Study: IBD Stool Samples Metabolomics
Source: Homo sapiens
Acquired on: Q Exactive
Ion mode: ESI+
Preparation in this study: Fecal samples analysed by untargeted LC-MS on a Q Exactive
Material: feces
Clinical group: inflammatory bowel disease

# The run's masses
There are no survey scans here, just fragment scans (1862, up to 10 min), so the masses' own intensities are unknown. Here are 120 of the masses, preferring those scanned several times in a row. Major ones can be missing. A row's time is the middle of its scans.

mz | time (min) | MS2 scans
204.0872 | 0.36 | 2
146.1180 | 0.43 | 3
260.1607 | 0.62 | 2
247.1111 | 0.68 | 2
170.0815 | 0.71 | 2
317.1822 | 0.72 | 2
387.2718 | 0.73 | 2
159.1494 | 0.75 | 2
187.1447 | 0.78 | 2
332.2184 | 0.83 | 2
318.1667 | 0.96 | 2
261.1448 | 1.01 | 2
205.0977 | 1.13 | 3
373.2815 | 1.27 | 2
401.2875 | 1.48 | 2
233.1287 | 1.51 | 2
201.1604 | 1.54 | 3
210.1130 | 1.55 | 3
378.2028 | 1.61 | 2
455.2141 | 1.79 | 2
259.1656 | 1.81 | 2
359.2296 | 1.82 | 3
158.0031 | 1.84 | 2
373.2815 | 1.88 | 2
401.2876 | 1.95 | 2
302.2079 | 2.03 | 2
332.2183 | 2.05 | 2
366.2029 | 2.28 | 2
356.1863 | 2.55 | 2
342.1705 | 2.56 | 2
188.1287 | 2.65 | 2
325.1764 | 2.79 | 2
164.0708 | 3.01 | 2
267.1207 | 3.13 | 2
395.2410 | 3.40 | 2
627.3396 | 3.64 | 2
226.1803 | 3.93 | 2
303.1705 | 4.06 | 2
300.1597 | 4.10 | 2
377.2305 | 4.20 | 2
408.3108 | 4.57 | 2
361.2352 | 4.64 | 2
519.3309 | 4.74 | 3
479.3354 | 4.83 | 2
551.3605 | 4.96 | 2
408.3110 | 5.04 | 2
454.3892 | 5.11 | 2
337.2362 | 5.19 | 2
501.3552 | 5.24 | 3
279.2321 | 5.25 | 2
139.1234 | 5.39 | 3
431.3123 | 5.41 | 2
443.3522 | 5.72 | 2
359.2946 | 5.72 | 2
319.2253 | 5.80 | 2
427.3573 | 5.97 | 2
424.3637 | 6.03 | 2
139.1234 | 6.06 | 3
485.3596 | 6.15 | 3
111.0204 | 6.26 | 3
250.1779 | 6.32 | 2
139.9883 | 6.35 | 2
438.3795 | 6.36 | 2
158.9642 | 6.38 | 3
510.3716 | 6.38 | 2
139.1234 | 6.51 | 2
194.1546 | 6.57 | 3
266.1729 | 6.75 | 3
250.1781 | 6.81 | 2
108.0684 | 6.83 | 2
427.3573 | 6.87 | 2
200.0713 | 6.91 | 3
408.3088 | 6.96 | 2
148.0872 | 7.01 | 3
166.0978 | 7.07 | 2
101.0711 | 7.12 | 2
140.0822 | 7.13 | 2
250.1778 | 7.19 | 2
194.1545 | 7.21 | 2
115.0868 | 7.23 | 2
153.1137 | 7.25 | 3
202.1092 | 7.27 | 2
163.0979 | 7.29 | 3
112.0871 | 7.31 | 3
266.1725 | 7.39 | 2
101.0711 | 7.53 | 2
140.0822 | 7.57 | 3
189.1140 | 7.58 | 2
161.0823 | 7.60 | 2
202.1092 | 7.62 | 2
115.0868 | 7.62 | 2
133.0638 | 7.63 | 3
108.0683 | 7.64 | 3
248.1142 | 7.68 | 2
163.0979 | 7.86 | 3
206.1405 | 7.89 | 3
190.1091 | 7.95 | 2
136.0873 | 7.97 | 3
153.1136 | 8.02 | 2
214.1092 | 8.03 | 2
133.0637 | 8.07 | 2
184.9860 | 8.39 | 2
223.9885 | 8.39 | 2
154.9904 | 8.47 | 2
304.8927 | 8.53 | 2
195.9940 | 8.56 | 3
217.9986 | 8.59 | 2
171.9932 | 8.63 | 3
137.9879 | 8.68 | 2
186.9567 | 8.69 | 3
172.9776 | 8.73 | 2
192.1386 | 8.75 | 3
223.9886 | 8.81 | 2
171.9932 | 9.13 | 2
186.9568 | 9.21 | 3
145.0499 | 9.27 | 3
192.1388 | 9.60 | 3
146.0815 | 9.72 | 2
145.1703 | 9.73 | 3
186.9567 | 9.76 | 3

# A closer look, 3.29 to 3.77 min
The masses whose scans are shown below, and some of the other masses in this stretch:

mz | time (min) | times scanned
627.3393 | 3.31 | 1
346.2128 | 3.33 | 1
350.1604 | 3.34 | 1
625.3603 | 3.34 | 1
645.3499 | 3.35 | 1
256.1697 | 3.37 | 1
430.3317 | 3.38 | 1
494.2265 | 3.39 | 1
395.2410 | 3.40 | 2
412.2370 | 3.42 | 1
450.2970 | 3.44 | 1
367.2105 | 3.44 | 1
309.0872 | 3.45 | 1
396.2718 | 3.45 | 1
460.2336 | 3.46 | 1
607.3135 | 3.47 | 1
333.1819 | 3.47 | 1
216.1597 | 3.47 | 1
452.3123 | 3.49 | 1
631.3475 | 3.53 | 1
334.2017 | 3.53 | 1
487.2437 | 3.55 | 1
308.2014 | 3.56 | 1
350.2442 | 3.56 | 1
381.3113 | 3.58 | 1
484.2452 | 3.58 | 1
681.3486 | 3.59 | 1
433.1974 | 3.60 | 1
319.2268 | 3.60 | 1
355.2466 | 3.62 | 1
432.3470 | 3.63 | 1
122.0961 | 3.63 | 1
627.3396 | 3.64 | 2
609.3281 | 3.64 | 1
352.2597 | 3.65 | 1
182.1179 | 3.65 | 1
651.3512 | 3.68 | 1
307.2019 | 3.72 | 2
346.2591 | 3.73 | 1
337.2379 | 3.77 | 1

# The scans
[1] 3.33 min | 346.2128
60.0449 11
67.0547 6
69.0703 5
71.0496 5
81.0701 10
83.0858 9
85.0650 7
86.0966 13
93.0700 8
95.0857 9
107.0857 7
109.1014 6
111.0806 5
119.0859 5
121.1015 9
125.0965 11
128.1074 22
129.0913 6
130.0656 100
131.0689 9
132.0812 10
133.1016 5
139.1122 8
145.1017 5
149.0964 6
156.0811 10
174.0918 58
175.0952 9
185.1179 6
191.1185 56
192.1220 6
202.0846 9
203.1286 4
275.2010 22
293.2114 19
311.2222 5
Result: Assigned product ions: 191.1185 C11H15N2O+, 174.0918 C11H12NO+, 130.0656 C9H8N+. Likely formula C19H27N3O3 ([M+H]+, ion C19H28N3O3+). Class: Carboxylic acids and derivatives.

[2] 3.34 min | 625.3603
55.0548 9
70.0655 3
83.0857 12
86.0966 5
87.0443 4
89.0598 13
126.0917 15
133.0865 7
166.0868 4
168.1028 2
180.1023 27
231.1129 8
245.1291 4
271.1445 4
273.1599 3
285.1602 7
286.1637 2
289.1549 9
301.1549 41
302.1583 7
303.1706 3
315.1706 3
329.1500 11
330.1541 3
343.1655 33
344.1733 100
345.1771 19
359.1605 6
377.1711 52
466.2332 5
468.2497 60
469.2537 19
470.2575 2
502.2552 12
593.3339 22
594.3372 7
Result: Fragment formulas: 593.3339 C33H45N4O6+, 468.2497 C26H34N3O5+, 377.1711 C19H25N2O6+, 343.1655 C19H23N2O4+, 301.1549 C17H21N2O3+, 180.1023 C10H14NO2+. Likely formula C34H48N4O7 ([M+H]+, ion C34H49N4O7+). Class: Tetrapyrroles and derivatives.

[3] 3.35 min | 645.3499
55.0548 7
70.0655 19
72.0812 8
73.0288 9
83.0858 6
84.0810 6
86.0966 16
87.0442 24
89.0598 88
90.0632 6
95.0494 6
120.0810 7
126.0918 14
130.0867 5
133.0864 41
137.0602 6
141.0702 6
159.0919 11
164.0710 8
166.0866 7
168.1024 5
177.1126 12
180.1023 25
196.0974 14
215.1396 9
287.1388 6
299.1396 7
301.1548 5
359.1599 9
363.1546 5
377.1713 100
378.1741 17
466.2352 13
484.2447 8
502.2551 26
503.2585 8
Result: The ion is C33H49N4O9+. This ion alone may not settle the call.

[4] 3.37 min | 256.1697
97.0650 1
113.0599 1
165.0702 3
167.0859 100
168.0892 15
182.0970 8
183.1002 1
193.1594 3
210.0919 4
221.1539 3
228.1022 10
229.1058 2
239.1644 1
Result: Peaks explained: 182.0970 C13H12N+, 167.0859 C13H11+. The ion is C17H22NO+.

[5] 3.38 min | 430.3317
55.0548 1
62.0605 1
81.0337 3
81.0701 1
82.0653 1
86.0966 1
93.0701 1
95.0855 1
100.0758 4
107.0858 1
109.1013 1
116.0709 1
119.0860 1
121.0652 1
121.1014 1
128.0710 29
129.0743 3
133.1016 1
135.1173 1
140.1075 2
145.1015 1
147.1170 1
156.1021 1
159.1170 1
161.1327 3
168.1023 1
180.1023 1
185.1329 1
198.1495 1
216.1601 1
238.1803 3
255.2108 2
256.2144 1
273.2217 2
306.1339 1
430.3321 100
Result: Assigned ions: 255.2108 C19H27+, 238.1803 C14H24NO2+, 161.1327 C12H17+, 128.0710 C6H10NO2+, 100.0758 C5H10NO+, 81.0337 C5H5O+. The ion is C27H44NO3+.

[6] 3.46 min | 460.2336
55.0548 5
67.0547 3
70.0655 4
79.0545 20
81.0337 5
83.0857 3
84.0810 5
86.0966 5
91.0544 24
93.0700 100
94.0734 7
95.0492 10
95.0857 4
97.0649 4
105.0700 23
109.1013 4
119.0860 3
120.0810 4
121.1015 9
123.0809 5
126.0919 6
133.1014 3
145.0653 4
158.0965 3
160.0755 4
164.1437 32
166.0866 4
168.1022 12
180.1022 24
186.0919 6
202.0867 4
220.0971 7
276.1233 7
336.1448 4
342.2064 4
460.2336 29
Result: Assigned product ions: 180.1022 C10H14NO2+, 164.1437 C11H18N+, 93.0700 C7H9+. Likely formula C25H33NO7 ([M+H]+, ion C25H34NO7+).
Chance of each structure for C25H33NO7 [M+H]+: CC(C)C(N)C(=O)OC1C2(C(C)C)OC2C2OC23C2(C)CCC4=C(COC4=O)C2CC2OC213: 0.39; CCCCNCC(=O)OC1C2(C(C)C)OC2C2OC23C2CCC4=C(COC4=O)C2CC2OC213: 0.17; CCN(CC)CC(=O)OC1C2(C(C)C)OC2C2OC23C2CCC4=C(COC4=O)C2CC2OC213: 0.11; not listed: 0.33

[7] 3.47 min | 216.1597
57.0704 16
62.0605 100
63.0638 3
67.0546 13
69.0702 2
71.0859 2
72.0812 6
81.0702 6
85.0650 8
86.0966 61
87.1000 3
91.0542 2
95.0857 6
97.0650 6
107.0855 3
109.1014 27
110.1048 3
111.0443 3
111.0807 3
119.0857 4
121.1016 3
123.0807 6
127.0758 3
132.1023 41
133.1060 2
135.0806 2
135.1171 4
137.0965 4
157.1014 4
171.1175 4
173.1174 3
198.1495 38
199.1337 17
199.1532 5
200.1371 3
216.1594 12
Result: Assigned product ions: 132.1023 C6H14NO2+, 86.0966 C5H12N+, 62.0605 C2H8NO+. Likely formula C11H21NO3 ([M+H]+, ion C11H22NO3+).

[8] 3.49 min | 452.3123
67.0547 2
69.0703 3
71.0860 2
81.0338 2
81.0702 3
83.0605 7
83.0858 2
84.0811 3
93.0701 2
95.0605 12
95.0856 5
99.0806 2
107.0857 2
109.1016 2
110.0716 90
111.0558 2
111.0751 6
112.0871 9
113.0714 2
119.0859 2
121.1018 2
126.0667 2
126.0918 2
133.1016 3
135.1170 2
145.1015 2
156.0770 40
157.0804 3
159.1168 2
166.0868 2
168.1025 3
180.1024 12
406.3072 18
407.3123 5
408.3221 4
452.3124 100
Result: Assigned ions: 406.3072 C23H40N3O3+, 156.0770 C6H10N3O2+, 110.0716 C5H8N3+. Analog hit: FA 18:2 amide of histidine | [M+H]+ | delta +34.0055 | +H2O2. Formula C24H41N3O5, [M+H]+. The scaffold is a hypothesis.

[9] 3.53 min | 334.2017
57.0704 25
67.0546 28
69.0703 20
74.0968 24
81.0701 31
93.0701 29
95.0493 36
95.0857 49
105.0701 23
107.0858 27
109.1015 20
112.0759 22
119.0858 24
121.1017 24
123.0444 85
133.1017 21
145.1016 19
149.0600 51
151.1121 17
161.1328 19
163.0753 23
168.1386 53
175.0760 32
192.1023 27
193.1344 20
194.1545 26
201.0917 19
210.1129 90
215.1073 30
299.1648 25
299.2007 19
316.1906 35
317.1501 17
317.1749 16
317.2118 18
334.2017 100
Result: Assigned product ions: 210.1129 C11H16NO3+, 168.1386 C10H18NO+, 149.0600 C9H9O2+, 123.0444 C7H7O2+, 95.0857 C7H11+, 95.0493 C6H7O+. The ion is C19H28NO4+.

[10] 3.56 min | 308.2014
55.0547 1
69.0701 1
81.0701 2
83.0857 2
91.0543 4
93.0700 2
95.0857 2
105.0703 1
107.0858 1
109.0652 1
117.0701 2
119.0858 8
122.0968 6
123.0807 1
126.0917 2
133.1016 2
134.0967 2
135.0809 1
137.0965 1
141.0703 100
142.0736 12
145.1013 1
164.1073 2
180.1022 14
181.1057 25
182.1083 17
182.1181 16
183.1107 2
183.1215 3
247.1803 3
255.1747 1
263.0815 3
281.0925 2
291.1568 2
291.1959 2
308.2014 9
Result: Fragment formulas: 141.0703 C11H9+, 119.0858 C9H11+. The ion is C21H26NO+. Class: Naphthalenes.

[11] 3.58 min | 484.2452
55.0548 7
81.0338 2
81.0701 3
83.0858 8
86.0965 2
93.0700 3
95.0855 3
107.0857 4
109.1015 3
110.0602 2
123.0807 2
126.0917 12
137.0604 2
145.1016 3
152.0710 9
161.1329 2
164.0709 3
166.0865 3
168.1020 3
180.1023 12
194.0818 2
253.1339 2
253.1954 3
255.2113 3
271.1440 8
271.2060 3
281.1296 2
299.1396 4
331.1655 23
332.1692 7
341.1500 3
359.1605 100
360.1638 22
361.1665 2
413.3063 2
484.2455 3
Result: Peaks explained: 359.1605 C19H23N2O5+, 331.1655 C18H23N2O4+. The ion is C26H34N3O6+. Class: Tetrapyrroles and derivatives.

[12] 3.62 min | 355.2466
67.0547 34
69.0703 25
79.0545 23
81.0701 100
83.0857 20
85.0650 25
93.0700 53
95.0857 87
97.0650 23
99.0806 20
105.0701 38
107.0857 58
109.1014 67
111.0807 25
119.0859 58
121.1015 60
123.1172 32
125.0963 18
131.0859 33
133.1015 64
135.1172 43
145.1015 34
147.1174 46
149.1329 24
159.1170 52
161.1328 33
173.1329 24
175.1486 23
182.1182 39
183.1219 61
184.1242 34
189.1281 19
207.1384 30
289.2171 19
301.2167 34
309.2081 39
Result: Assigned product ions: 95.0857 C7H11+, 81.0701 C6H9+. Formula C20H34O5 ([M+H]+), rings plus double bonds: 4. No structure assigned.

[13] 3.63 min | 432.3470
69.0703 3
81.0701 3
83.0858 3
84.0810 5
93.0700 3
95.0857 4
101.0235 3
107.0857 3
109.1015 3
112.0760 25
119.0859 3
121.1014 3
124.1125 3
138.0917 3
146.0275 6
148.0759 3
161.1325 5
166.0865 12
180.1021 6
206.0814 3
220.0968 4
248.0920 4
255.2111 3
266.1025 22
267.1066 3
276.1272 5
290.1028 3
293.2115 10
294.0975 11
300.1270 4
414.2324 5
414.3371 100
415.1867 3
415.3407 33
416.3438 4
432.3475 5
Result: Fragments: 414.3371 C27H44NO2+, 293.2115 C18H29O3+, 180.1021 C10H14NO2+, 166.0865 C9H12NO2+, 112.0760 C6H10NO+, 84.0810 C5H10N+. Likely formula C27H45NO3 ([M+H]+, ion C27H46NO3+). Class: Steroids and steroid derivatives.

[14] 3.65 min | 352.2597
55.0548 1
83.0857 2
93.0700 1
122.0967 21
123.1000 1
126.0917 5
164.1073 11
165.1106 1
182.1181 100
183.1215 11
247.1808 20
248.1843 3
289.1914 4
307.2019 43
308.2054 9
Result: Fragment formulas: 307.2019 C17H27N2O3+, 247.1808 C15H23N2O+, 182.1181 C10H16NO2+, 122.0967 C8H12N+. Best ion formula, uncertain: C19H34N3O3+.

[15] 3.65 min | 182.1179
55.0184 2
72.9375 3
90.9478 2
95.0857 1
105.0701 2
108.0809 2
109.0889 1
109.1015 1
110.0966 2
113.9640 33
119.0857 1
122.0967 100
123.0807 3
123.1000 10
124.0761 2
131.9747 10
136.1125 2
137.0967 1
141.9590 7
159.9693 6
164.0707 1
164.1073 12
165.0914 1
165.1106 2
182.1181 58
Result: Assigned product ions: 164.1073 C10H14NO+, 122.0967 C8H12N+. Likely formula C10H15NO2 ([M+H]+, ion C10H16NO2+).
Chance of each structure for C10H15NO2 [M+H]+: 3-(2,4,5-trimethyl-1H-pyrrol-3-yl)propanoic acid, Cc1[nH]c(C)c(CCC(=O)O)c1C: 0.13; 3-(3,4,5-trimethyl-1H-pyrrol-2-yl)propanoic acid, Cc1[nH]c(CCC(=O)O)c(C)c1C: 0.06; not listed: 0.81

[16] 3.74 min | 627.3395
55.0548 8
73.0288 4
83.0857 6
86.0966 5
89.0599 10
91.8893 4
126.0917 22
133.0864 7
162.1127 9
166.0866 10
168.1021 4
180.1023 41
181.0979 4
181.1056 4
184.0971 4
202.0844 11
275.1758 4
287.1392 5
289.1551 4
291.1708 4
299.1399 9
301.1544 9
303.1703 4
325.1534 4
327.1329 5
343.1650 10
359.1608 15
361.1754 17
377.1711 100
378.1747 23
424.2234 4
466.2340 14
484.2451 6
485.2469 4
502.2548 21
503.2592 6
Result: Assigned ions: 502.2548 C26H36N3O7+, 377.1711 C19H25N2O6+, 180.1023 C10H14NO2+, 126.0917 C7H12NO+. Likely formula C33H46N4O8 ([M+H]+, ion C33H47N4O8+). Class: Tetrapyrroles and derivatives.

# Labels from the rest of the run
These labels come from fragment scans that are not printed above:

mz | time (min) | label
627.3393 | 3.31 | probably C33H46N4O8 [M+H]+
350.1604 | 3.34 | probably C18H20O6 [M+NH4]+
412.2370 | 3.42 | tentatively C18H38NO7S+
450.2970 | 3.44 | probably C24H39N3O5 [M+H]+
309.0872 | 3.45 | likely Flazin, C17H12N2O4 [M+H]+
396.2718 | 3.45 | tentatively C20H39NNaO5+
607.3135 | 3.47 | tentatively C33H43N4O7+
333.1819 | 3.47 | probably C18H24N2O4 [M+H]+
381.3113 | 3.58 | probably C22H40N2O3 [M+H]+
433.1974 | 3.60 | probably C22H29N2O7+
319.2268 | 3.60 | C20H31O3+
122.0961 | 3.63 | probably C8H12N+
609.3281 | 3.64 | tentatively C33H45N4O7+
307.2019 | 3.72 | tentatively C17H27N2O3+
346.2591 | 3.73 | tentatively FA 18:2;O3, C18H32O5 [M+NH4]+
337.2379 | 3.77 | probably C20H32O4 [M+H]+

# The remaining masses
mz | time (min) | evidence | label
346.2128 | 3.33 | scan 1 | probably C19H27N3O3 [M+H]+
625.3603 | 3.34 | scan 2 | probably C34H48N4O7 [M+H]+
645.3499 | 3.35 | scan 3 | probably C33H49N4O9+
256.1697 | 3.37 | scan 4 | C17H22NO+
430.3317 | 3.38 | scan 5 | C27H44NO3+
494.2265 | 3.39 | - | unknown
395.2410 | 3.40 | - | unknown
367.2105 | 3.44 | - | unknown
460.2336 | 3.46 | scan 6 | probably C25H33NO7 [M+H]+
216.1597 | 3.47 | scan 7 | probably C11H21NO3 [M+H]+
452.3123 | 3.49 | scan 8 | probably C24H41N3O5 [M+H]+
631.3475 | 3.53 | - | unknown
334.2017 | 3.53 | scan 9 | C19H28NO4+
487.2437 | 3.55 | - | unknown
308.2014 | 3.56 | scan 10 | C21H26NO+
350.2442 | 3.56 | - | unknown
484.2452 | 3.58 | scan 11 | C26H34N3O6+
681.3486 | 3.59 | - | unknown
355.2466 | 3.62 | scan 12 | probably C20H34O5 [M+H]+
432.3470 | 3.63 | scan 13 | probably C27H45NO3 [M+H]+
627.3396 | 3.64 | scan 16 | probably C33H46N4O8 [M+H]+
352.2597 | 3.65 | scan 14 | tentatively C19H34N3O3+
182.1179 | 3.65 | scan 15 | probably C10H15NO2 [M+H]+
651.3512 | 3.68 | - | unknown